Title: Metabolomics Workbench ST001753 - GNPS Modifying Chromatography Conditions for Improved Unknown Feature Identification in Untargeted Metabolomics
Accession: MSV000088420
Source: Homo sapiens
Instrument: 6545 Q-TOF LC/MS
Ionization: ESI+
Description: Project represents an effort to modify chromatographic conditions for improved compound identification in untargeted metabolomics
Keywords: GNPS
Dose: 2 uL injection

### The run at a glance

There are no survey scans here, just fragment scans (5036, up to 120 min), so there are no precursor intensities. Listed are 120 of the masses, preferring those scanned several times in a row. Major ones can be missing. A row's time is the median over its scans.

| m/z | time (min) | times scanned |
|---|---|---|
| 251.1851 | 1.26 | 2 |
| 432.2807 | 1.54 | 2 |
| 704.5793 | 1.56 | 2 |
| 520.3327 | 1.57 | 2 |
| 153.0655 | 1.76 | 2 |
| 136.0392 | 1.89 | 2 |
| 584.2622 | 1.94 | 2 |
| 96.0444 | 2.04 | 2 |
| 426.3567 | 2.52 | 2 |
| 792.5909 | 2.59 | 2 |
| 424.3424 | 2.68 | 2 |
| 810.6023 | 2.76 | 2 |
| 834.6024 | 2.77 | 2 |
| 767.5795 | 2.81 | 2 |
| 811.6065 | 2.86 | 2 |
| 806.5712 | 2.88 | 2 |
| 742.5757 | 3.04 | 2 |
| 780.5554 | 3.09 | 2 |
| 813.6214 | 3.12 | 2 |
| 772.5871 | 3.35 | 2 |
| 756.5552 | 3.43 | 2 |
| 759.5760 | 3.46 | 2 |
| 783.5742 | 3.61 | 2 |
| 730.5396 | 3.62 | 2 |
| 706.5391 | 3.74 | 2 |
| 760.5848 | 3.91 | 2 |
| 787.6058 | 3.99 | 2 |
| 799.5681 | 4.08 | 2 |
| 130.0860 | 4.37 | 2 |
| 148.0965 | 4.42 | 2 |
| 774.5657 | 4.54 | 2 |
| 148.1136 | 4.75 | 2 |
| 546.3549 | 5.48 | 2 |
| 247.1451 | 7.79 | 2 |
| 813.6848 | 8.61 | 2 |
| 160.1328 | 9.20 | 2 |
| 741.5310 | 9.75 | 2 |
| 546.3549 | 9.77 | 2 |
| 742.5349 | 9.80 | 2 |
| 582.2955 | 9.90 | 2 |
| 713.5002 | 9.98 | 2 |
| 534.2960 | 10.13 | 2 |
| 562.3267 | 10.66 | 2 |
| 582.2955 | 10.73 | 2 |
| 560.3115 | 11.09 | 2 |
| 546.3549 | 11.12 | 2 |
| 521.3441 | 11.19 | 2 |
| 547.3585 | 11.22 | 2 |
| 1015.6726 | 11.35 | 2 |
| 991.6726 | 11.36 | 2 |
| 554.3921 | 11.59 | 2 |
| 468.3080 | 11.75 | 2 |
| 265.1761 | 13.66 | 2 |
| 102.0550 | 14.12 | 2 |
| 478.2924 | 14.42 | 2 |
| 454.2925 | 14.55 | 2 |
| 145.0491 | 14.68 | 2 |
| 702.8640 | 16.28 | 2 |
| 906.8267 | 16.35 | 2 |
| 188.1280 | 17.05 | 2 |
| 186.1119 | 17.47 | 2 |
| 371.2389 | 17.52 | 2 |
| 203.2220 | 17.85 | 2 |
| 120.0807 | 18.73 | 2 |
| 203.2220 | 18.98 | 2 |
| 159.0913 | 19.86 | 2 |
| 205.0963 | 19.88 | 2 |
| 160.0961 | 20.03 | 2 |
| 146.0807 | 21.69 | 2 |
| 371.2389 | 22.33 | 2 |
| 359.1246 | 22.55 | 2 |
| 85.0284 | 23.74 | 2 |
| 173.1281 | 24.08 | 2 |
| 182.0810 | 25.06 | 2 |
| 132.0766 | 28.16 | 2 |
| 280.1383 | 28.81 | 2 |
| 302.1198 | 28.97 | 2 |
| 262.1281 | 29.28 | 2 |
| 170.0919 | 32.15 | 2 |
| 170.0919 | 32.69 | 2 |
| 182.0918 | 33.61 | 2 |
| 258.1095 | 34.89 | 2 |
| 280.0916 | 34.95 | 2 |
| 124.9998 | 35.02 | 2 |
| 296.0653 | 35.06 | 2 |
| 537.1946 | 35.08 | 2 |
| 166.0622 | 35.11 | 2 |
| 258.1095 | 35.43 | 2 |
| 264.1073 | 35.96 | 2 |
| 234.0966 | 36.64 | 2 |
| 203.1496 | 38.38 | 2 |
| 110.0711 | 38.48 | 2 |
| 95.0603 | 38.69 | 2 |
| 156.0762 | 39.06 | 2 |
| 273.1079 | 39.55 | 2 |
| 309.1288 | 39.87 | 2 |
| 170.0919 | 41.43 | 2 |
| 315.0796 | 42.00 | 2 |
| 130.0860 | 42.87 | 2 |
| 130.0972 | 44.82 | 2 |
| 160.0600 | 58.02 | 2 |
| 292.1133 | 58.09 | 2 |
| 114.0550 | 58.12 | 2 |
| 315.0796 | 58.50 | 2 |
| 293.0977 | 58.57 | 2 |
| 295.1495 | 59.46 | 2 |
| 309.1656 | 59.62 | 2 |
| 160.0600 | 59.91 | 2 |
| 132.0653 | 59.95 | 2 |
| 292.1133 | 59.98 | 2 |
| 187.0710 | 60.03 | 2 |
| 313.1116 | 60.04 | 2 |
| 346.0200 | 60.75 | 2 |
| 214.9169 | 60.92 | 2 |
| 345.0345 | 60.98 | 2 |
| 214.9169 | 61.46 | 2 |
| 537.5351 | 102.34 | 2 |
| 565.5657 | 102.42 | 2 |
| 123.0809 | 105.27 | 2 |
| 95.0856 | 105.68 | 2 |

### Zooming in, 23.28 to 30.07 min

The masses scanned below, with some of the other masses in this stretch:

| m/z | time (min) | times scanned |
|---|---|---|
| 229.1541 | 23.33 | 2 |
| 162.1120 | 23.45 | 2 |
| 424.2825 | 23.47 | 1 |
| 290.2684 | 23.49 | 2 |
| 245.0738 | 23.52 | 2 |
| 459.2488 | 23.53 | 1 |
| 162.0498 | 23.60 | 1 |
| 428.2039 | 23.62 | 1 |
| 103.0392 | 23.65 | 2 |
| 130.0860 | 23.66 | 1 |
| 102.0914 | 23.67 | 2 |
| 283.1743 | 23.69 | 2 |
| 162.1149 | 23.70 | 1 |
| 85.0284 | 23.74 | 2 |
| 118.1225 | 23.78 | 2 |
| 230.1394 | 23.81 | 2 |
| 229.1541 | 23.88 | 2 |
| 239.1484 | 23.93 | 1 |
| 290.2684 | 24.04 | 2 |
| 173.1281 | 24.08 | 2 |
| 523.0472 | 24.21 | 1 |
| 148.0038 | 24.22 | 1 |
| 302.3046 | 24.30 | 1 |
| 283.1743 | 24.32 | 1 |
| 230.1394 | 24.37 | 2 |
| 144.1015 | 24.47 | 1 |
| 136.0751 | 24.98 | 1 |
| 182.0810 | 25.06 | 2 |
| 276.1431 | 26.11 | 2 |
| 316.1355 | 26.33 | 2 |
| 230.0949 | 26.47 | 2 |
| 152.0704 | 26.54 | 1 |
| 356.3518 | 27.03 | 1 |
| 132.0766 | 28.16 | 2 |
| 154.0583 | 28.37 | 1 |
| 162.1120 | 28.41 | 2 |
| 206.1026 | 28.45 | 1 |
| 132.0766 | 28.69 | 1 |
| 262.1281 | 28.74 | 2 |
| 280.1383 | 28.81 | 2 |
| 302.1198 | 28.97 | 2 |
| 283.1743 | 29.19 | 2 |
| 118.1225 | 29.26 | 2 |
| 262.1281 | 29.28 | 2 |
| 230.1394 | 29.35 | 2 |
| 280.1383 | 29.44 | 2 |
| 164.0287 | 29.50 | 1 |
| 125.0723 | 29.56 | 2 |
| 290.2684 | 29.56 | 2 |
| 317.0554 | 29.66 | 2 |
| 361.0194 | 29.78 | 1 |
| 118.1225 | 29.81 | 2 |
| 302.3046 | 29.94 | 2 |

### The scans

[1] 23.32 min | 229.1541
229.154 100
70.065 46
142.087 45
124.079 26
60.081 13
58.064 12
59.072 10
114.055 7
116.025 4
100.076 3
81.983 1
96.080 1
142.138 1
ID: [M]+ of C11H21N2O3; best candidate, uncertain: Tmap, CC(C(=O)N1CCCC1C(=O)[O-])[N+](C)(C)C.
Candidates for C11H20N2O3 [M]+, with the chance of each:
0.69 Tmap, CC(C(=O)N1CCCC1C(=O)[O-])[N+](C)(C)C
0.31 none of these
Annotated peaks:
58.064 C3H8N+
60.081 C3H10N+
70.065 C4H8N+
100.076 C5H10NO+
114.055 C5H8NO2+
142.087 C7H12NO2+ (C4H9NO lost)
229.154 precursor

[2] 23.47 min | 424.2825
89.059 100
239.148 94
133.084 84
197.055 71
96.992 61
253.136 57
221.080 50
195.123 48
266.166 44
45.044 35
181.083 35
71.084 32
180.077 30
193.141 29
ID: Tentative composition C20H43NO6P+. This scan alone may not settle the call.

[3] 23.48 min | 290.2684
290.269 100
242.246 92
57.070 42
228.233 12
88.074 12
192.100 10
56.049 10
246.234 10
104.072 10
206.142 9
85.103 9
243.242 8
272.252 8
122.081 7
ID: Ion formula C16H36NO3+; adduct and structure open. This scan alone may not settle the call.
Annotated peaks:
56.049 C3H6N+
57.070 C4H9+
122.081 C4H12NO3+
242.246 C15H32NO+ (CH4O2 lost)
290.269 precursor

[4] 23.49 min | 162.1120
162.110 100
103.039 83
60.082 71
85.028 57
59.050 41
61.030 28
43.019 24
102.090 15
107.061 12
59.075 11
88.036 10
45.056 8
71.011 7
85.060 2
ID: Precursor loses C3H9N to 103.039, C2H4O2 to 102.090. Candidate ion formulas, none certain: C7H16NO3+, score 0.72. Assuming C7H16NO3+: assigned ions: 103.039 C4H7O3+, 102.090 C5H12NO+, 85.028 C4H5O2+, 60.082 C3H10N+, 59.050 C3H7O+. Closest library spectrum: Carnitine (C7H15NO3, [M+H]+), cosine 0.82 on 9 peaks; too weak to name it.

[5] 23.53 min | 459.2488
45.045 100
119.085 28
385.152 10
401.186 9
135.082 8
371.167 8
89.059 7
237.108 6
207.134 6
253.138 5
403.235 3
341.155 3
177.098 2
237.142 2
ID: Small ions: 119.085 C9H11+, 89.059 C4H9O2+. No confident formula. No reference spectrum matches.

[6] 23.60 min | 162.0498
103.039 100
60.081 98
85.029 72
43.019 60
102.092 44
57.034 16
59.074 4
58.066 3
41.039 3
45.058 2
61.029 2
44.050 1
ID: No confident formula. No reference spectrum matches.

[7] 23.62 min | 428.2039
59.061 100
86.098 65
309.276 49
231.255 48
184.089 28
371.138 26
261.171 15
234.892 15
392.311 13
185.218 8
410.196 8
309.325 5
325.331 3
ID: Tentative composition C17H35NO9P+. This scan alone may not settle the call. Some main peaks are unassigned, so the spectrum may be mixed.

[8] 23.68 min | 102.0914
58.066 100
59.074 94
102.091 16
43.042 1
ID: Likely Glycine betaine aldehyde, C[N+](C)(C)CC=O or a close isomer (C5H12NO, [M]+).
Candidates for C5H12NO [M]+, with the chance of each:
0.21 Glycine betaine aldehyde, C[N+](C)(C)CC=O
0.79 none of these
Annotated peaks:
58.066 C3H8N+ (C2H4O lost)
102.091 precursor

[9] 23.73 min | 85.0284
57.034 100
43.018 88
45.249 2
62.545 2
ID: Ion formula C4H5O2+; adduct and structure open. This ion alone may not settle the call.
Annotated peaks:
43.018 C2H3O+ (C2H2O lost)
57.034 C3H5O+ (CO lost)

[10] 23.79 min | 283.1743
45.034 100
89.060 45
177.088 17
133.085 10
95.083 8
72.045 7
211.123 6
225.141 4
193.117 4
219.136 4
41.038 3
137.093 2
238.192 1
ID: [M+H]+ of C12H26O7; best candidate, uncertain: Hexaethylene glycol, OCCOCCOCCOCCOCCOCCO.
Candidates for C12H26O7 [M+H]+, with the chance of each:
0.68 Hexaethylene glycol, OCCOCCOCCOCCOCCOCCO
0.32 none of these
Annotated peaks:
45.034 C2H5O+
89.060 C4H9O2+
133.085 C6H13O3+

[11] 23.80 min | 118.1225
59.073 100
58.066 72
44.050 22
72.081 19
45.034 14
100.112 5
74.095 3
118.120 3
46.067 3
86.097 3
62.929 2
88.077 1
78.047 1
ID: [M+H]+ of C6H15NO, probably N,N-Diethylethanolamine, CCN(CC)CCO. Class: Organonitrogen compounds.
Candidates for C6H15NO [M+H]+, with the chance of each:
0.80 N,N-Diethylethanolamine, CCN(CC)CCO
0.20 none of these
Annotated peaks:
44.050 C2H6N+ (C4H10O lost)
45.034 C2H5O+ (C4H11N lost)
58.066 C3H8N+ (C3H8O lost)
72.081 C4H10N+ (C2H6O lost)
100.112 C6H14N+ (H2O lost)

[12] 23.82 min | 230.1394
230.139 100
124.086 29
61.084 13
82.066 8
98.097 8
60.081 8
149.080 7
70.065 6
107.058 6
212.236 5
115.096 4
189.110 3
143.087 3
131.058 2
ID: Ion formula C12H16N5+; adduct and structure open. This scan alone may not settle the call.
Annotated peaks:
60.081 C3H10N+
70.065 C4H8N+
98.097 C6H12N+
124.086 C6H10N3+
230.139 precursor

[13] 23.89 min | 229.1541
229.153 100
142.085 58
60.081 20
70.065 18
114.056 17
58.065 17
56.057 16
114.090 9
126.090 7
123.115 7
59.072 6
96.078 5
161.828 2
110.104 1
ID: Ion formula C11H21N2O3+; adduct and structure open. This scan alone may not settle the call.

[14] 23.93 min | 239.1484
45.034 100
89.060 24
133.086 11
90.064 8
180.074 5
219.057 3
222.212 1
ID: Likely pentaethylene glycol, OCCOCCOCCOCCOCCO or a close isomer (C10H22O6, [M+H]+). Class: Organooxygen compounds.
Candidates for C10H22O6 [M+H]+, with the chance of each:
0.38 pentaethylene glycol, OCCOCCOCCOCCOCCO
0.62 none of these
Annotated peaks:
45.034 C2H5O+
89.060 C4H9O2+
133.086 C6H13O3+

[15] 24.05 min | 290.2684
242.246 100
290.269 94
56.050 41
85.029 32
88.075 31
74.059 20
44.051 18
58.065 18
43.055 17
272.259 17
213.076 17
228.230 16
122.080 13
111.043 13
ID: Tentative composition C16H36NO3+.
Annotated peaks:
43.055 C3H7+
56.050 C3H6N+
58.065 C3H8N+
74.059 C3H8NO+
85.029 C4H5O2+
88.075 C4H10NO+
122.080 C4H12NO3+
272.259 C16H34NO2+ (H2O lost)
290.269 precursor

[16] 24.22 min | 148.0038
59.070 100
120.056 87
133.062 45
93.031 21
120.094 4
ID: Ion formula C2H7NNaO3S+; adduct and structure open. This ion alone may not settle the call. Some main peaks are unassigned, so the spectrum may be mixed.

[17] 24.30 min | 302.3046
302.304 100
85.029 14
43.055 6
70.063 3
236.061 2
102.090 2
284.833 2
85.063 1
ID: Tentative composition C18H40NO2+.

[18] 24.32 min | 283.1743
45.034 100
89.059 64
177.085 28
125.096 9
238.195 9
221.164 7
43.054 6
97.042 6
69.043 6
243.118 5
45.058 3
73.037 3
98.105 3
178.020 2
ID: [M+H]+ of C12H26O7; best candidate, uncertain: Hexaethylene glycol, OCCOCCOCCOCCOCCOCCO. This spectrum alone may not be enough to confirm it.
Candidates for C12H26O7 [M+H]+, with the chance of each:
0.53 Hexaethylene glycol, OCCOCCOCCOCCOCCOCCO
0.47 none of these
Annotated peaks:
43.054 C3H7+
45.034 C2H5O+
89.059 C4H9O2+
125.096 C8H13O+

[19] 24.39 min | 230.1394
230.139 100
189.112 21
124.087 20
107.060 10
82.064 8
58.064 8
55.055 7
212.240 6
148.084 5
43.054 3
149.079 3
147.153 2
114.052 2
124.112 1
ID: Ion formula C12H16N5+; adduct and structure open. This scan alone may not settle the call.

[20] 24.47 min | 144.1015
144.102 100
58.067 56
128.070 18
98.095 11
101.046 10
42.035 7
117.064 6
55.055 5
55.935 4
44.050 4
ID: Ion formula C7H14NO2+; adduct and structure open.

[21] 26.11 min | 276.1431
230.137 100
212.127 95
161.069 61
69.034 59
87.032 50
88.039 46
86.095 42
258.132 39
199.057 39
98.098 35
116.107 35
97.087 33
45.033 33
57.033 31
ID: Tentative composition C12H22NO6+.
Annotated peaks:
45.033 C2H5O+
57.033 C3H5O+
69.034 C4H5O+
86.095 C5H12N+
88.039 C3H6NO2+
116.107 C6H14NO+
212.127 C11H18NO3+ (CH2O2 + H2O lost)
230.137 C11H20NO4+ (CH2O2 lost)
258.132 C12H20NO5+ (H2O lost)

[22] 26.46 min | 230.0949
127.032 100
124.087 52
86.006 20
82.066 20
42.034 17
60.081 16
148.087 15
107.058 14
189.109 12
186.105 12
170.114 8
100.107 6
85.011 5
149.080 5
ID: Ion formula C9H16N3O2S+; adduct and structure open.
Annotated peaks:
42.034 C2H4N+
60.081 C3H10N+
85.011 C4H5S+
86.006 C3H4NS+
124.087 C6H10N3+
127.032 C5H7N2S+
148.087 C8H10N3+
186.105 C8H16N3S+ (CO2 lost)

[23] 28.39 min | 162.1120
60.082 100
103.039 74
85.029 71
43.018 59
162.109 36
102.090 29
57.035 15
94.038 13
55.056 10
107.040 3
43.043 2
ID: Tentative composition C7H16NO3+. This scan alone may not settle the call.
Annotated peaks:
43.018 C2H3O+
60.082 C3H10N+
85.029 C4H5O2+
103.039 C4H7O3+ (C3H9N lost)

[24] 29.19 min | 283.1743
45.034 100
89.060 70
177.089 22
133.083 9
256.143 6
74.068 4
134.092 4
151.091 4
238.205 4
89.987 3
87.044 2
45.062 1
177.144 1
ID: Tentative composition C12H27O7+. This spectrum alone may not be enough to confirm it.

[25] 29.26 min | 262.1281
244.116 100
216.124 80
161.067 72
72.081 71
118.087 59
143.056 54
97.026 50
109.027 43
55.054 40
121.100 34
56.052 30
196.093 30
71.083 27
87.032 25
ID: Ion formula C11H20NO6+; adduct and structure open. This scan alone may not settle the call.

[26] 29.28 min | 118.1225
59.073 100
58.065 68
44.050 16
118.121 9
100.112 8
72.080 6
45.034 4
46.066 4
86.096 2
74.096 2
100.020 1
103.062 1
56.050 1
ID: [M+H]+ of C6H15NO, probably N,N-Diethylethanolamine, CCN(CC)CCO. Class: Organonitrogen compounds.
Candidates for C6H15NO [M+H]+, with the chance of each:
0.80 N,N-Diethylethanolamine, CCN(CC)CCO
0.20 none of these
Annotated peaks:
44.050 C2H6N+ (C4H10O lost)
45.034 C2H5O+ (C4H11N lost)
58.065 C3H8N+ (C3H8O lost)
100.112 C6H14N+ (H2O lost)
118.121 precursor

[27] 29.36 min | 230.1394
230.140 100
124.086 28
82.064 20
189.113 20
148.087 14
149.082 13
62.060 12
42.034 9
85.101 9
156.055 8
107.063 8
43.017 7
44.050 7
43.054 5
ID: Ion formula C12H16N5+; adduct and structure open.
Annotated peaks:
42.034 C2H4N+
43.054 C3H7+
44.050 C2H6N+
82.064 C5H8N+
85.101 C6H13+
148.087 C8H10N3+ (C4H6N2 lost)
149.082 C7H9N4+ (C5H7N lost)
156.055 C9H6N3+ (C3H10N2 lost)
189.113 C10H13N4+ (C2H3N lost)
230.140 precursor

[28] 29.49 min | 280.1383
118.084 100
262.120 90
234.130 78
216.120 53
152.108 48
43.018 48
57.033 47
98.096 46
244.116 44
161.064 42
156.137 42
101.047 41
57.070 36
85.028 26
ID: Ion formula C11H22NO7+; adduct and structure open. This scan alone may not settle the call.

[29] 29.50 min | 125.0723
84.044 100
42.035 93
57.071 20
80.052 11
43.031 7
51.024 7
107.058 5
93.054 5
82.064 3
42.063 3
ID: Precursor loses CH3NO to 80.052. Small ions: 84.044 C4H6NO+, 51.024 C4H3+. Possible markers: 84.044 (glutamate or glutamine fragment). No confident formula. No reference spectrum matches.

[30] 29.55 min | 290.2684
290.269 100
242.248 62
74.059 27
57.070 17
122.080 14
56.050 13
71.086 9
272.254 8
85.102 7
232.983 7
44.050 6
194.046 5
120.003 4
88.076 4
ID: Tentatively N,N-bis(2-hydroxyethyl)dodecan-1-amine oxide, CCCCCCCCCCCC[N+]([O-])(CCO)CCO or a related isomer (C16H35NO3, [M+H]+).
Candidates for C16H35NO3 [M+H]+, with the chance of each:
0.30 N,N-bis(2-hydroxyethyl)dodecan-1-amine oxide, CCCCCCCCCCCC[N+]([O-])(CCO)CCO
0.70 none of these
Annotated peaks:
44.050 C2H6N+
56.050 C3H6N+
57.070 C4H9+
71.086 C5H11+
74.059 C3H8NO+
85.102 C6H13+
88.076 C4H10NO+
122.080 C4H12NO3+
242.248 C15H32NO+ (CH4O2 lost)
290.269 precursor

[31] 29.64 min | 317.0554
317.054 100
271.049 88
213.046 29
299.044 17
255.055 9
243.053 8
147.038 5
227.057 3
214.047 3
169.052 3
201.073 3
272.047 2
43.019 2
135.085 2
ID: Precursor loses H2O to 299.044, CH2O2 to 271.049. No confident formula. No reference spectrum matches.

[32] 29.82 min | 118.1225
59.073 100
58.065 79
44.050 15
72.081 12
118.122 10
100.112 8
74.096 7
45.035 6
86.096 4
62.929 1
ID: [M+H]+ of C6H15NO, probably N,N-Diethylethanolamine, CCN(CC)CCO.
Candidates for C6H15NO [M+H]+, with the chance of each:
0.80 N,N-Diethylethanolamine, CCN(CC)CCO
0.20 none of these
Annotated peaks:
44.050 C2H6N+ (C4H10O lost)
58.065 C3H8N+ (C3H8O lost)
72.081 C4H10N+ (C2H6O lost)
74.096 C4H12N+ (C2H4O lost)
100.112 C6H14N+ (H2O lost)
118.122 precursor

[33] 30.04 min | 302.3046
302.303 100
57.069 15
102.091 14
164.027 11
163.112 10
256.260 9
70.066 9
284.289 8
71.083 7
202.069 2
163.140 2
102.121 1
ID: Likely formula C18H39NO2 ([M+H]+, ion C18H40NO2+).

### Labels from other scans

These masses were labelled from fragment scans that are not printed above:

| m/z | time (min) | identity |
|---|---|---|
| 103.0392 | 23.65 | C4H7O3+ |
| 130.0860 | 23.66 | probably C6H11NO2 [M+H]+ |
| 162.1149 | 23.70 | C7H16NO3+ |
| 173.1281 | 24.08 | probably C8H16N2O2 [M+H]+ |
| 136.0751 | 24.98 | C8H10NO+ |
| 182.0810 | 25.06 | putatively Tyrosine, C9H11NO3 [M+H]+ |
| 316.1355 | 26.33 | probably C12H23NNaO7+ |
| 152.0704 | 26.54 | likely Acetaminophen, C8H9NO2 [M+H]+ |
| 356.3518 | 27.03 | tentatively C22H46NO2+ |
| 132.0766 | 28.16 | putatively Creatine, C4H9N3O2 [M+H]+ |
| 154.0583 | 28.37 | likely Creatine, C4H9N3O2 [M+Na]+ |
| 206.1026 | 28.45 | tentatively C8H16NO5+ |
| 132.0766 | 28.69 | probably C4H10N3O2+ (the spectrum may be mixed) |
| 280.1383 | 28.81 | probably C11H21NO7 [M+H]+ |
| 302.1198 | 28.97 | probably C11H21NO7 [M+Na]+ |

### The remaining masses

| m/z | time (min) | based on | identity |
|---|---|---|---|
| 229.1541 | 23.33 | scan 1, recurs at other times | tentatively Tmap, C11H21N2O3 [M]+ (perhaps background, or a peak's tail) |
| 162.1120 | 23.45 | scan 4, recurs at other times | no label (perhaps background, or a peak's tail) |
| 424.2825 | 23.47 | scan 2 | tentatively C20H43NO6P+ |
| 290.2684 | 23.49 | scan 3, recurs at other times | probably C16H36NO3+ (perhaps background, or a peak's tail) |
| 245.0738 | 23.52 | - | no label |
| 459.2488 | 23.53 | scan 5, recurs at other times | no label (perhaps background, or a peak's tail) |
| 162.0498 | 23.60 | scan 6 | no label |
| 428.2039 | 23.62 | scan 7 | tentatively C17H35NO9P+ (the spectrum may be mixed) |
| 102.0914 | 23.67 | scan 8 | likely Glycine betaine aldehyde or an isomer, C5H12NO [M]+ |
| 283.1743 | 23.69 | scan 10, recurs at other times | tentatively Hexaethylene glycol, C12H26O7 [M+H]+, usually a lab contaminant (perhaps background, or a peak's tail) |
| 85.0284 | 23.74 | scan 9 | probably C4H5O2+ |
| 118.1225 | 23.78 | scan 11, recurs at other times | likely N,N-Diethylethanolamine, C6H15NO [M+H]+, usually a lab contaminant (perhaps background, or a peak's tail) |
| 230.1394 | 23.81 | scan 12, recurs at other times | probably C12H16N5+ (perhaps background, or a peak's tail) |
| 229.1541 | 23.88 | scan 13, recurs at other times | probably C11H21N2O3+ (perhaps background, or a peak's tail) |
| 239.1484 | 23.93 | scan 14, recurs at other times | likely pentaethylene glycol or an isomer, C10H22O6 [M+H]+, usually a lab contaminant (perhaps background, or a peak's tail) |
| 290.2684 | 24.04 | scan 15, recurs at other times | tentatively C16H36NO3+ (perhaps background, or a peak's tail) |
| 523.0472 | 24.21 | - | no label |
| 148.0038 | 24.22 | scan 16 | probably C2H7NNaO3S+ (the spectrum may be mixed) |
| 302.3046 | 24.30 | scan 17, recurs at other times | tentatively C18H40NO2+ (perhaps background, or a peak's tail) |
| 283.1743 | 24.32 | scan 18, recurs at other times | tentatively Hexaethylene glycol, C12H26O7 [M+H]+, usually a lab contaminant (perhaps background, or a peak's tail) |
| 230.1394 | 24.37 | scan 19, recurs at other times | probably C12H16N5+ (perhaps background, or a peak's tail) |
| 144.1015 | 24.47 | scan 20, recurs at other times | probably C7H14NO2+ (perhaps background, or a peak's tail) |
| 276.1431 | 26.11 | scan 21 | tentatively C12H22NO6+ |
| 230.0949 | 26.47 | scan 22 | C9H16N3O2S+ |
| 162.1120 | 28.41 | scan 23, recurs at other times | tentatively C7H16NO3+ (perhaps background, or a peak's tail) |
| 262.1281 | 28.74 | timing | probably [M+H-H2O]+ of the molecule that gives 280.1383 (C11H21NO7) |
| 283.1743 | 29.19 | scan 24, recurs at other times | tentatively C12H27O7+ (perhaps background, or a peak's tail) |
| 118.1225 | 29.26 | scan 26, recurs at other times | likely N,N-Diethylethanolamine, C6H15NO [M+H]+, usually a lab contaminant (perhaps background, or a peak's tail) |
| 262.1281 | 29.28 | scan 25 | probably C11H20NO6+ |
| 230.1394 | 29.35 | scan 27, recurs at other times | C12H16N5+ (perhaps background, or a peak's tail) |
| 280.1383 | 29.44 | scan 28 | probably C11H22NO7+ |
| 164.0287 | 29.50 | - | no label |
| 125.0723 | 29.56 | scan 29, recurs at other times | no label (perhaps background, or a peak's tail) |
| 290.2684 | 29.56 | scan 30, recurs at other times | tentatively N,N-bis(2-hydroxyethyl)dodecan-1-amine oxide or an isomer, C16H35NO3 [M+H]+, usually a lab contaminant (perhaps background, or a peak's tail) |
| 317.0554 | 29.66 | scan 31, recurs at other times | no label (perhaps background, or a peak's tail) |
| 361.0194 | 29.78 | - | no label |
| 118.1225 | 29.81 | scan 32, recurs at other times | likely N,N-Diethylethanolamine, C6H15NO [M+H]+, usually a lab contaminant (perhaps background, or a peak's tail) |
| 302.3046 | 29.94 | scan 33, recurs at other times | probably C18H39NO2 [M+H]+ (perhaps background, or a peak's tail) |

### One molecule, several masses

- At 28.81 min, 2 masses probably come from one molecule, C11H21NO7: 280.1383 [M+H]+ and 262.1281 [M+H-H2O]+.